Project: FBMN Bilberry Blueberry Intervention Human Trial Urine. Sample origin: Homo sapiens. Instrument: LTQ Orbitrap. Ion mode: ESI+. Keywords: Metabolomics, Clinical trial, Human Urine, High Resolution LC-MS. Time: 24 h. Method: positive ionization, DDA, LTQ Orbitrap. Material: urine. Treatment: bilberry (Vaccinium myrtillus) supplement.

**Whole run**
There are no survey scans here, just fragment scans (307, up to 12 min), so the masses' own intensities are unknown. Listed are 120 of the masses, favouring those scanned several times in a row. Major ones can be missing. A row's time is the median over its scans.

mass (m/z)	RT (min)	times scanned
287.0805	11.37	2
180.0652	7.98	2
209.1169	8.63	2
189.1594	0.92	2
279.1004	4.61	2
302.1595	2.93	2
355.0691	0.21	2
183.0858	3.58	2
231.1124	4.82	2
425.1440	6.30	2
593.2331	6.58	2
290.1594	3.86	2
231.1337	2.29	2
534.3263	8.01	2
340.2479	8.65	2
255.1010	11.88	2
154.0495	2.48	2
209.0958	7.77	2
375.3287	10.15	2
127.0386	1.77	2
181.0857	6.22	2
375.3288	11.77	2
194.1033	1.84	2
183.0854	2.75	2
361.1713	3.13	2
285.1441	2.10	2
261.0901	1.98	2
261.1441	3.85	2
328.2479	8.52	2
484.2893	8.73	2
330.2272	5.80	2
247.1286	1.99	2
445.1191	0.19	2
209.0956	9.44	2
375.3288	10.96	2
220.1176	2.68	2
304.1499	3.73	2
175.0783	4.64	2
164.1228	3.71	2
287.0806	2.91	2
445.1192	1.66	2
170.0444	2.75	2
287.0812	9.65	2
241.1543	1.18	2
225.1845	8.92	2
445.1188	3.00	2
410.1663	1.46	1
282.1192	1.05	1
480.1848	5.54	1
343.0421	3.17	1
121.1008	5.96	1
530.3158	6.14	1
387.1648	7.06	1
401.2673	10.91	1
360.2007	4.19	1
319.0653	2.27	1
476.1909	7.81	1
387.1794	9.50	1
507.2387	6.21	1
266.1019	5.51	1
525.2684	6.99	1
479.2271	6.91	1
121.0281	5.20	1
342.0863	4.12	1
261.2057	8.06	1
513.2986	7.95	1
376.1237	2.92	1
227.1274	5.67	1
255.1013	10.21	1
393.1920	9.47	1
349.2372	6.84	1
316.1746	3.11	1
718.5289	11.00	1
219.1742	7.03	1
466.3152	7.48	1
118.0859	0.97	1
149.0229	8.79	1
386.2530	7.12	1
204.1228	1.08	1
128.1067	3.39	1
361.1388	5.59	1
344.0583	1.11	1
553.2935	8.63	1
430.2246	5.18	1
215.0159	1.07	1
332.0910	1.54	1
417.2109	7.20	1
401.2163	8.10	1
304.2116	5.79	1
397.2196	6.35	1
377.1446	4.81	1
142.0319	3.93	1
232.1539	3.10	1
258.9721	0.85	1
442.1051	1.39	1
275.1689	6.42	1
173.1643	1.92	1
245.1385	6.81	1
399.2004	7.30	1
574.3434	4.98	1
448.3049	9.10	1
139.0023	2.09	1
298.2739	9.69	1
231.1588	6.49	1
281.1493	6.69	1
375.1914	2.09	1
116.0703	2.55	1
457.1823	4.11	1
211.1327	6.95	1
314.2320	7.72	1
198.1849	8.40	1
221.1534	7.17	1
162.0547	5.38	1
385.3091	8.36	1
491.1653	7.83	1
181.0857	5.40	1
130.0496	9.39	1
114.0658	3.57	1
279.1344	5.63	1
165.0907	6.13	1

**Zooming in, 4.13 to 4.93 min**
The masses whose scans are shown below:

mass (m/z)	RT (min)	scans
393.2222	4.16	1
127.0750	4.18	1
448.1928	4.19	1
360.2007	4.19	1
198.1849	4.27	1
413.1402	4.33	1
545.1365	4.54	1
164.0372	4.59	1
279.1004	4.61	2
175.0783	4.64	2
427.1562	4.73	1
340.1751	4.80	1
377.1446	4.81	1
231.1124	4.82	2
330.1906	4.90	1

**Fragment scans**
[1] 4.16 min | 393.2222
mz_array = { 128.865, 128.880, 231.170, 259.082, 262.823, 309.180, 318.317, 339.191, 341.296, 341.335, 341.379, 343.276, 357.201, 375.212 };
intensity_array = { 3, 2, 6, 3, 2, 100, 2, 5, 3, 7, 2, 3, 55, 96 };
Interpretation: Ion C17H33N2O8+, likely [M+H]+ of C17H32N2O8; structure open. Estimated probability 0.92.
Peak assignments: 375.212 C17H31N2O7+ loss of H2O; 357.201 C17H29N2O6+ loss of 2 H2O; 339.191 C17H27N2O5+ loss of 3 H2O; 309.180 C16H25N2O4+; 231.170 C11H23N2O3+ loss of C6H10O5

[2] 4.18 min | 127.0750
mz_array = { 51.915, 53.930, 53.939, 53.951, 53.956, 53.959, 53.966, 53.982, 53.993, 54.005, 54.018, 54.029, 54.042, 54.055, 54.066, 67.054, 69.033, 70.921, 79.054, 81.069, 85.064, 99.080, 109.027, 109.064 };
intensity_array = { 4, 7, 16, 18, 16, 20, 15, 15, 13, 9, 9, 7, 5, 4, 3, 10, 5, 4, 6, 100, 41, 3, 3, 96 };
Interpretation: Ion C7H11O2+, likely [M+H]+ of C7H10O2; structure open. Estimated probability 0.96.
Peak assignments: 109.064 C7H9O+ loss of H2O; 85.064 C5H9O+ loss of C2H2O; 81.069 C6H9+ loss of CH2O2; 79.054 C6H7+ loss of CH4O2; 69.033 C4H5O+ loss of C3H6O; 67.054 C5H7+ loss of C2H4O2

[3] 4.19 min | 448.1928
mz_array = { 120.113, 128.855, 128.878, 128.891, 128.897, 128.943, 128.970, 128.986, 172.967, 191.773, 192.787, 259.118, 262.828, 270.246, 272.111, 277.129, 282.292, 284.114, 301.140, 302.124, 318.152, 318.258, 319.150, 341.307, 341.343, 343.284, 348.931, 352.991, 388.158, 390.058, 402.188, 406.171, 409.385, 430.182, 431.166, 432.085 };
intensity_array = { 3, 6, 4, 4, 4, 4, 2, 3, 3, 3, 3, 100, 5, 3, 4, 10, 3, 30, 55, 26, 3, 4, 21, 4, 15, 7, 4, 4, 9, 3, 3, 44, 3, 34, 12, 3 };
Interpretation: Ion C19H26N7O6+, likely [M+H]+ of C19H25N7O6; structure open. Estimated probability 0.92. Likely class: Carboxylic acids and derivatives.
Peak assignments: 431.166 C19H23N6O6+ loss of NH3; 430.182 C19H24N7O5+ loss of H2O; 406.171 C18H24N5O6+ loss of CH2N2; 319.150 C14H19N6O3+ loss of C5H7NO3; 302.124 C14H16N5O3+ loss of C5H10N2O3; 301.140 C14H17N6O2+ loss of C5H9NO4; 284.114 C14H14N5O2+ loss of C5H12N2O4; 277.129 C13H17N4O3+ loss of C6H9N3O3; 259.118 C13H15N4O2+ loss of C6H11N3O4
Candidates for C19H25N7O6 [M+H]+, with the chance of each: NC1=NC2NCC(CNc3ccc(C(=O)NC(CCC(=O)O)C(=O)O)cc3)NC2C(=O)N1, p=0.13; NC1(CNc2ccc(C(=O)NC(CCC(=O)O)C(=O)O)cc2)NC(=O)C2=C(NCCN2)N1, p=0.03; not listed, p=0.84

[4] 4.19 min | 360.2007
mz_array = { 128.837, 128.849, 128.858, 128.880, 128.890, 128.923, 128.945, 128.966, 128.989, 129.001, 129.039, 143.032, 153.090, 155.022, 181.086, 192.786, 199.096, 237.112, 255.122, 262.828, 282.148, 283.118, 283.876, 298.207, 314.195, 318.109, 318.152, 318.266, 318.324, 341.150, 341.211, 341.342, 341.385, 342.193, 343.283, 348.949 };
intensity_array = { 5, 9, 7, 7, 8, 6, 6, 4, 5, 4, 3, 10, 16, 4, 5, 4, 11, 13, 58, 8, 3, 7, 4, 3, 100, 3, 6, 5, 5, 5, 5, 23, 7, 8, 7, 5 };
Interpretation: Tentative composition C17H30NO7+. Estimated probability 0.56.
Peak assignments: 314.195 C16H28NO5+ loss of CH2O2; 283.118 C14H19O6+; 255.122 C13H19O5+ loss of C4H11NO2; 199.096 C10H15O4+ loss of C7H15NO3; 181.086 C10H13O3+ loss of C7H17NO4; 153.090 C9H13O2+

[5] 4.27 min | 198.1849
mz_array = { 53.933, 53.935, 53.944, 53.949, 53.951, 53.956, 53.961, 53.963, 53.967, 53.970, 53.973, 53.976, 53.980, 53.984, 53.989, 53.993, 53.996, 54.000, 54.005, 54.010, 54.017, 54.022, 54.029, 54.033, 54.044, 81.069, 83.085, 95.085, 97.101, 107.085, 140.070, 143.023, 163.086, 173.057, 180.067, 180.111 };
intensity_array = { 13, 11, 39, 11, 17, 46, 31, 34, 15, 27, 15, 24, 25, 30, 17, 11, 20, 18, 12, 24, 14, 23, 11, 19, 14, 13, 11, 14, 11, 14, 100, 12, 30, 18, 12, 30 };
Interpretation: Tentative composition C12H24NO+. Some main peaks are unassigned, so the spectrum may be mixed.

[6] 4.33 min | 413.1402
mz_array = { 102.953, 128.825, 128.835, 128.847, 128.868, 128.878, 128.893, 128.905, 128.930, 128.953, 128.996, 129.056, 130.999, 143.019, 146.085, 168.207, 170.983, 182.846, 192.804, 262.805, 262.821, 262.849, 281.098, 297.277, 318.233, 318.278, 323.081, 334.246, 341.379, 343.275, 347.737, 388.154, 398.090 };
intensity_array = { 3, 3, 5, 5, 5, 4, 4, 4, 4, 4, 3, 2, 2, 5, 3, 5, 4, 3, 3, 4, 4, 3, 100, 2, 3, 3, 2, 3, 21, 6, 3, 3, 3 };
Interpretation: Likely N6-Threonylcarbamoyladenosine, CC(O)C(NC(=O)Nc1ncnc2c1ncn2C1OC(CO)C(O)C1O)C(=O)O (C15H20N6O8, [M+H]+). A better scan would help confirm this. Estimated probability 0.76.
Peak assignments: 281.098 C10H13N6O4+ from *n1cnc2c(NC(=O)NC(C(=O)O)C(C)O)ncnc21
Candidates for C15H20N6O8 [M+H]+, with the chance of each: N6-Threonylcarbamoyladenosine, CC(O)C(NC(=O)Nc1ncnc2c1ncn2C1OC(CO)C(O)C1O)C(=O)O, p=0.76; not listed, p=0.24

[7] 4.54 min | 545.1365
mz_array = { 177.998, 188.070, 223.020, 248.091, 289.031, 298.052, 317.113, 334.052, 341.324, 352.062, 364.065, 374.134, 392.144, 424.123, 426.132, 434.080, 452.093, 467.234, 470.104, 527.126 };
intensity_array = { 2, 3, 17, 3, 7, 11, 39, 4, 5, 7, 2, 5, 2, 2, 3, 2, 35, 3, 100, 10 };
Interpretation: Ion C21H29N4O9S2+, likely [M+H]+ of C21H28N4O9S2; structure open. Estimated probability 0.87. Likely class: Carboxylic acids and derivatives.
Peak assignments: 527.126 C21H27N4O8S2+ loss of H2O; 470.104 C19H24N3O7S2+ loss of C2H5NO2; 452.093 C19H22N3O6S2+ loss of C2H7NO3
Candidates for C21H28N4O9S2 [M+H]+, with the chance of each: NC(CSSCC(NC(=O)CCC(NC(=O)Cc1ccccc1)C(=O)O)C(=O)NCC(=O)O)C(=O)O (in silico), p=0.17; not listed, p=0.83

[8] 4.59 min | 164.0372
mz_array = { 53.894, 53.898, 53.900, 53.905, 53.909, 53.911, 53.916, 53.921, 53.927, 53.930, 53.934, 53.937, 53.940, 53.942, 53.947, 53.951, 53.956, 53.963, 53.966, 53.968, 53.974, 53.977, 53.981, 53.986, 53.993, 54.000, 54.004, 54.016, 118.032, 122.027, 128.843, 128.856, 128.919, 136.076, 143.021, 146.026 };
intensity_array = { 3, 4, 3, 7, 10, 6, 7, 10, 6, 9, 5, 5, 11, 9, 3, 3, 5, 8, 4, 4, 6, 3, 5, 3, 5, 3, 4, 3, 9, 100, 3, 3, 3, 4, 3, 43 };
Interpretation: Ion C5H10NO3S+, likely [M+H]+ of C5H9NO3S; structure open. Estimated probability 0.97.
Peak assignments: 146.026 C5H8NO2S+ loss of H2O; 122.027 C3H8NO2S+ loss of C2H2O; 118.032 C4H8NOS+ loss of CH2O2

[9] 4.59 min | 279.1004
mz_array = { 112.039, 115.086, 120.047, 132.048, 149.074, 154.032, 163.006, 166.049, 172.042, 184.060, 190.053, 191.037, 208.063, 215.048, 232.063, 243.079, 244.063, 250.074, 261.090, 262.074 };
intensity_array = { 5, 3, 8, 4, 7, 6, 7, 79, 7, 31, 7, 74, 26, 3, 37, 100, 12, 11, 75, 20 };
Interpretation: Ion C10H19N2O5S+, likely [M+H]+ of C10H18N2O5S; structure open. Estimated probability 0.99.
Peak assignments: 262.074 C10H16NO5S+ loss of NH3; 261.090 C10H17N2O4S+ loss of H2O; 250.074 C9H16NO5S+ loss of CH3N; 244.063 C10H14NO4S+ loss of H2O + NH3; 243.079 C10H15N2O3S+ loss of 2 H2O; 232.063 C9H14NO4S+ loss of CH5NO; 208.063 C7H14NO4S+ loss of C3H5NO; 191.037 C7H11O4S+ loss of C3H8N2O; 190.053 C7H12NO3S+ loss of C3H7NO2; 184.060 C8H10NO4+; 172.042 C7H10NO2S+ loss of C3H9NO3; 166.049 C8H8NO3+; 163.006 C5H7O4S+ loss of C5H12N2O; 154.032 C7H8NOS+; 149.074 C5H13N2OS+ loss of C5H6O4; 120.047 C4H10NOS+ loss of C6H9NO4; 112.039 C5H6NO2+ loss of C5H13NO3S

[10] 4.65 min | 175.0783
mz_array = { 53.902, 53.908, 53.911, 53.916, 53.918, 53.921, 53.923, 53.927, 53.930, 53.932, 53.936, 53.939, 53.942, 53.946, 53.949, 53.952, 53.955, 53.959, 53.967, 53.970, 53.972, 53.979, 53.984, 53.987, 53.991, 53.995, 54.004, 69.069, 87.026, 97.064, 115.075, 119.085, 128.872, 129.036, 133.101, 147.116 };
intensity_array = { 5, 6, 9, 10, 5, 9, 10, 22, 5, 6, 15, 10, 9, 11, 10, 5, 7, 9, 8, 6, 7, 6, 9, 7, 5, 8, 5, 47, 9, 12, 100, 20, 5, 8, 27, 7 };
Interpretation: Ion C8H15O2S+, likely [M+H]+ of C8H14O2S; structure open. Estimated probability 0.81.
Peak assignments: 129.036 C6H9OS+ loss of C2H6O; 115.075 C6H11O2+ loss of C2H4S; 97.064 C6H9O+ loss of C2H6OS; 87.026 C4H7S+ loss of C4H8O2; 69.069 C5H9+ loss of C3H6O2S
Candidates for C8H14O2S [M+H]+, with the chance of each: 1-sulfanylethyl cyclopentanecarboxylate, CC(S)OC(=O)C1CCCC1, p=0.15; not listed, p=0.85

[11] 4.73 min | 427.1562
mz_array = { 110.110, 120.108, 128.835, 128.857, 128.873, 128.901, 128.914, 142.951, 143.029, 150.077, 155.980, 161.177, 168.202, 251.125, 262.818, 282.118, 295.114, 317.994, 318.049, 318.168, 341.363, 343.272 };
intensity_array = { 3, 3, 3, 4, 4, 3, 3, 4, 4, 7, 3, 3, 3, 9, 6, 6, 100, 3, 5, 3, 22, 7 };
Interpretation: Tentative composition C18H28NaO10+. A better scan would help confirm this. Estimated probability 0.79.
Peak assignments: 295.114 C13H20NaO6+ loss of C5H8O4; 251.125 C12H20NaO4+ loss of C6H8O6

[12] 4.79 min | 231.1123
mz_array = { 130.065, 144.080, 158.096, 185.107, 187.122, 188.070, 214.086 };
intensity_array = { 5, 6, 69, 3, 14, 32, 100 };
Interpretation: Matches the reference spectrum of Tetrahydroharman-3-carboxylic acid. Formula C13H14N2O2, ion [M+H]+, structure CC1NC(C(=O)O)Cc2c1[nH]c1ccccc21. Compound class: Harmala alkaloids.
Peak assignments: 214.086 C13H12NO2+ loss of NH3; 188.070 C11H10NO2+ loss of C2H5N; 187.122 C12H15N2+ loss of CO2; 185.107 C12H13N2+ loss of CH2O2; 158.096 C11H12N+ loss of C2H3NO2; 144.080 C10H10N+ loss of C3H5NO2; 130.065 C9H8N+ indolylmethyl (quinolinium)

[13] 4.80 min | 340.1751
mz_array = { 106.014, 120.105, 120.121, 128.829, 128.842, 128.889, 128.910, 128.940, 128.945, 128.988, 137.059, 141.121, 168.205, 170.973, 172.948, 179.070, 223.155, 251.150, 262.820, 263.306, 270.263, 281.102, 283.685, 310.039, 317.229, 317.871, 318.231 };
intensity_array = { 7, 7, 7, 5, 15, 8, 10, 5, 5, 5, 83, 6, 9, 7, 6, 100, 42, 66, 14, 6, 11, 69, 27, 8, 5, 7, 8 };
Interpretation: Ion formula C17H26NO6+; adduct and structure open. Estimated probability 0.96.
Peak assignments: 281.102 C14H17O6+ loss of C3H9N; 179.070 C10H11O3+ loss of C7H15NO3; 137.059 C8H9O2+; 106.014 C2H4NO4+

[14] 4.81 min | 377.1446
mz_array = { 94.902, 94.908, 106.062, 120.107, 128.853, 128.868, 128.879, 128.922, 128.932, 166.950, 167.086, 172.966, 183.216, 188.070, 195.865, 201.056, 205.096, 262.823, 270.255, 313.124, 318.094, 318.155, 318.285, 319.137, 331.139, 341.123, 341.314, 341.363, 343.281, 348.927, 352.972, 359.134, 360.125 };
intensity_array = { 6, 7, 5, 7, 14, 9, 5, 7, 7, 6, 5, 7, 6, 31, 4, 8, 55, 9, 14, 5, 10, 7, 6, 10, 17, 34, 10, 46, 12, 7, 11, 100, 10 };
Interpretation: Tentative composition C17H21N4O6+. Estimated probability 0.64.
Peak assignments: 359.134 C17H19N4O5+ loss of H2O; 341.123 C17H17N4O4+ loss of 2 H2O; 331.139 C16H19N4O4+ loss of CH2O2; 318.094 C14H14N4O5+•; 205.096 C11H13N2O2+ loss of C6H8N2O4; 188.070 C11H10NO2+ loss of C6H11N3O4; 167.086 C13H11+
Candidates for C17H20N4O6 [M+H]+, with the chance of each: NCC(=O)NC(CC(=O)O)C(=O)NC(Cc1c[nH]c2ccccc12)C(=O)O, p=0.13; NC(CC(=O)O)C(=O)NCC(=O)NC(Cc1c[nH]c2ccccc12)C(=O)O, p=0.04; not listed, p=0.83

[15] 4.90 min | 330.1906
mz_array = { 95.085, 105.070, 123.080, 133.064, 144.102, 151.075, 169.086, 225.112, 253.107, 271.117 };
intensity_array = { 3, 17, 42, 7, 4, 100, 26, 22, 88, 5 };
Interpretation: Ion formula C16H28NO6+; adduct and structure open. Estimated probability 1.00. Likely class: Fatty Acyls.
Peak assignments: 271.117 C13H19O6+ loss of C3H9N; 253.107 C13H17O5+; 225.112 C12H17O4+ loss of C4H11NO2; 169.086 C9H13O3+ loss of C7H15NO3; 151.075 C9H11O2+ loss of C7H17NO4; 133.064 C9H9O+; 123.080 C8H11O+; 105.070 C8H9+

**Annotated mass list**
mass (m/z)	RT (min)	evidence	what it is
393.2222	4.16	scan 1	probably C17H32N2O8 [M+H]+
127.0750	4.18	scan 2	probably C7H10O2 [M+H]+
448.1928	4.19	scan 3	probably C19H25N7O6 [M+H]+
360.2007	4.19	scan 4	tentatively C17H30NO7+
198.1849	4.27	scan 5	tentatively C12H24NO+ (the spectrum may be mixed)
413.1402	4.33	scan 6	likely N6-Threonylcarbamoyladenosine, C15H20N6O8 [M+H]+
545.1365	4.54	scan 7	probably C21H28N4O9S2 [M+H]+
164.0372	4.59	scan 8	probably C5H9NO3S [M+H]+
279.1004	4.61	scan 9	probably C10H18N2O5S [M+H]+
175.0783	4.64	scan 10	probably C8H14O2S [M+H]+
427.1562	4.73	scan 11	tentatively C18H28NaO10+
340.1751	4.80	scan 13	C17H26NO6+
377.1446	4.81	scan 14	tentatively C17H21N4O6+
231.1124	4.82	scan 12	putatively Tetrahydroharman-3-carboxylic acid, C13H14N2O2 [M+H]+
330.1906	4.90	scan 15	C16H28NO6+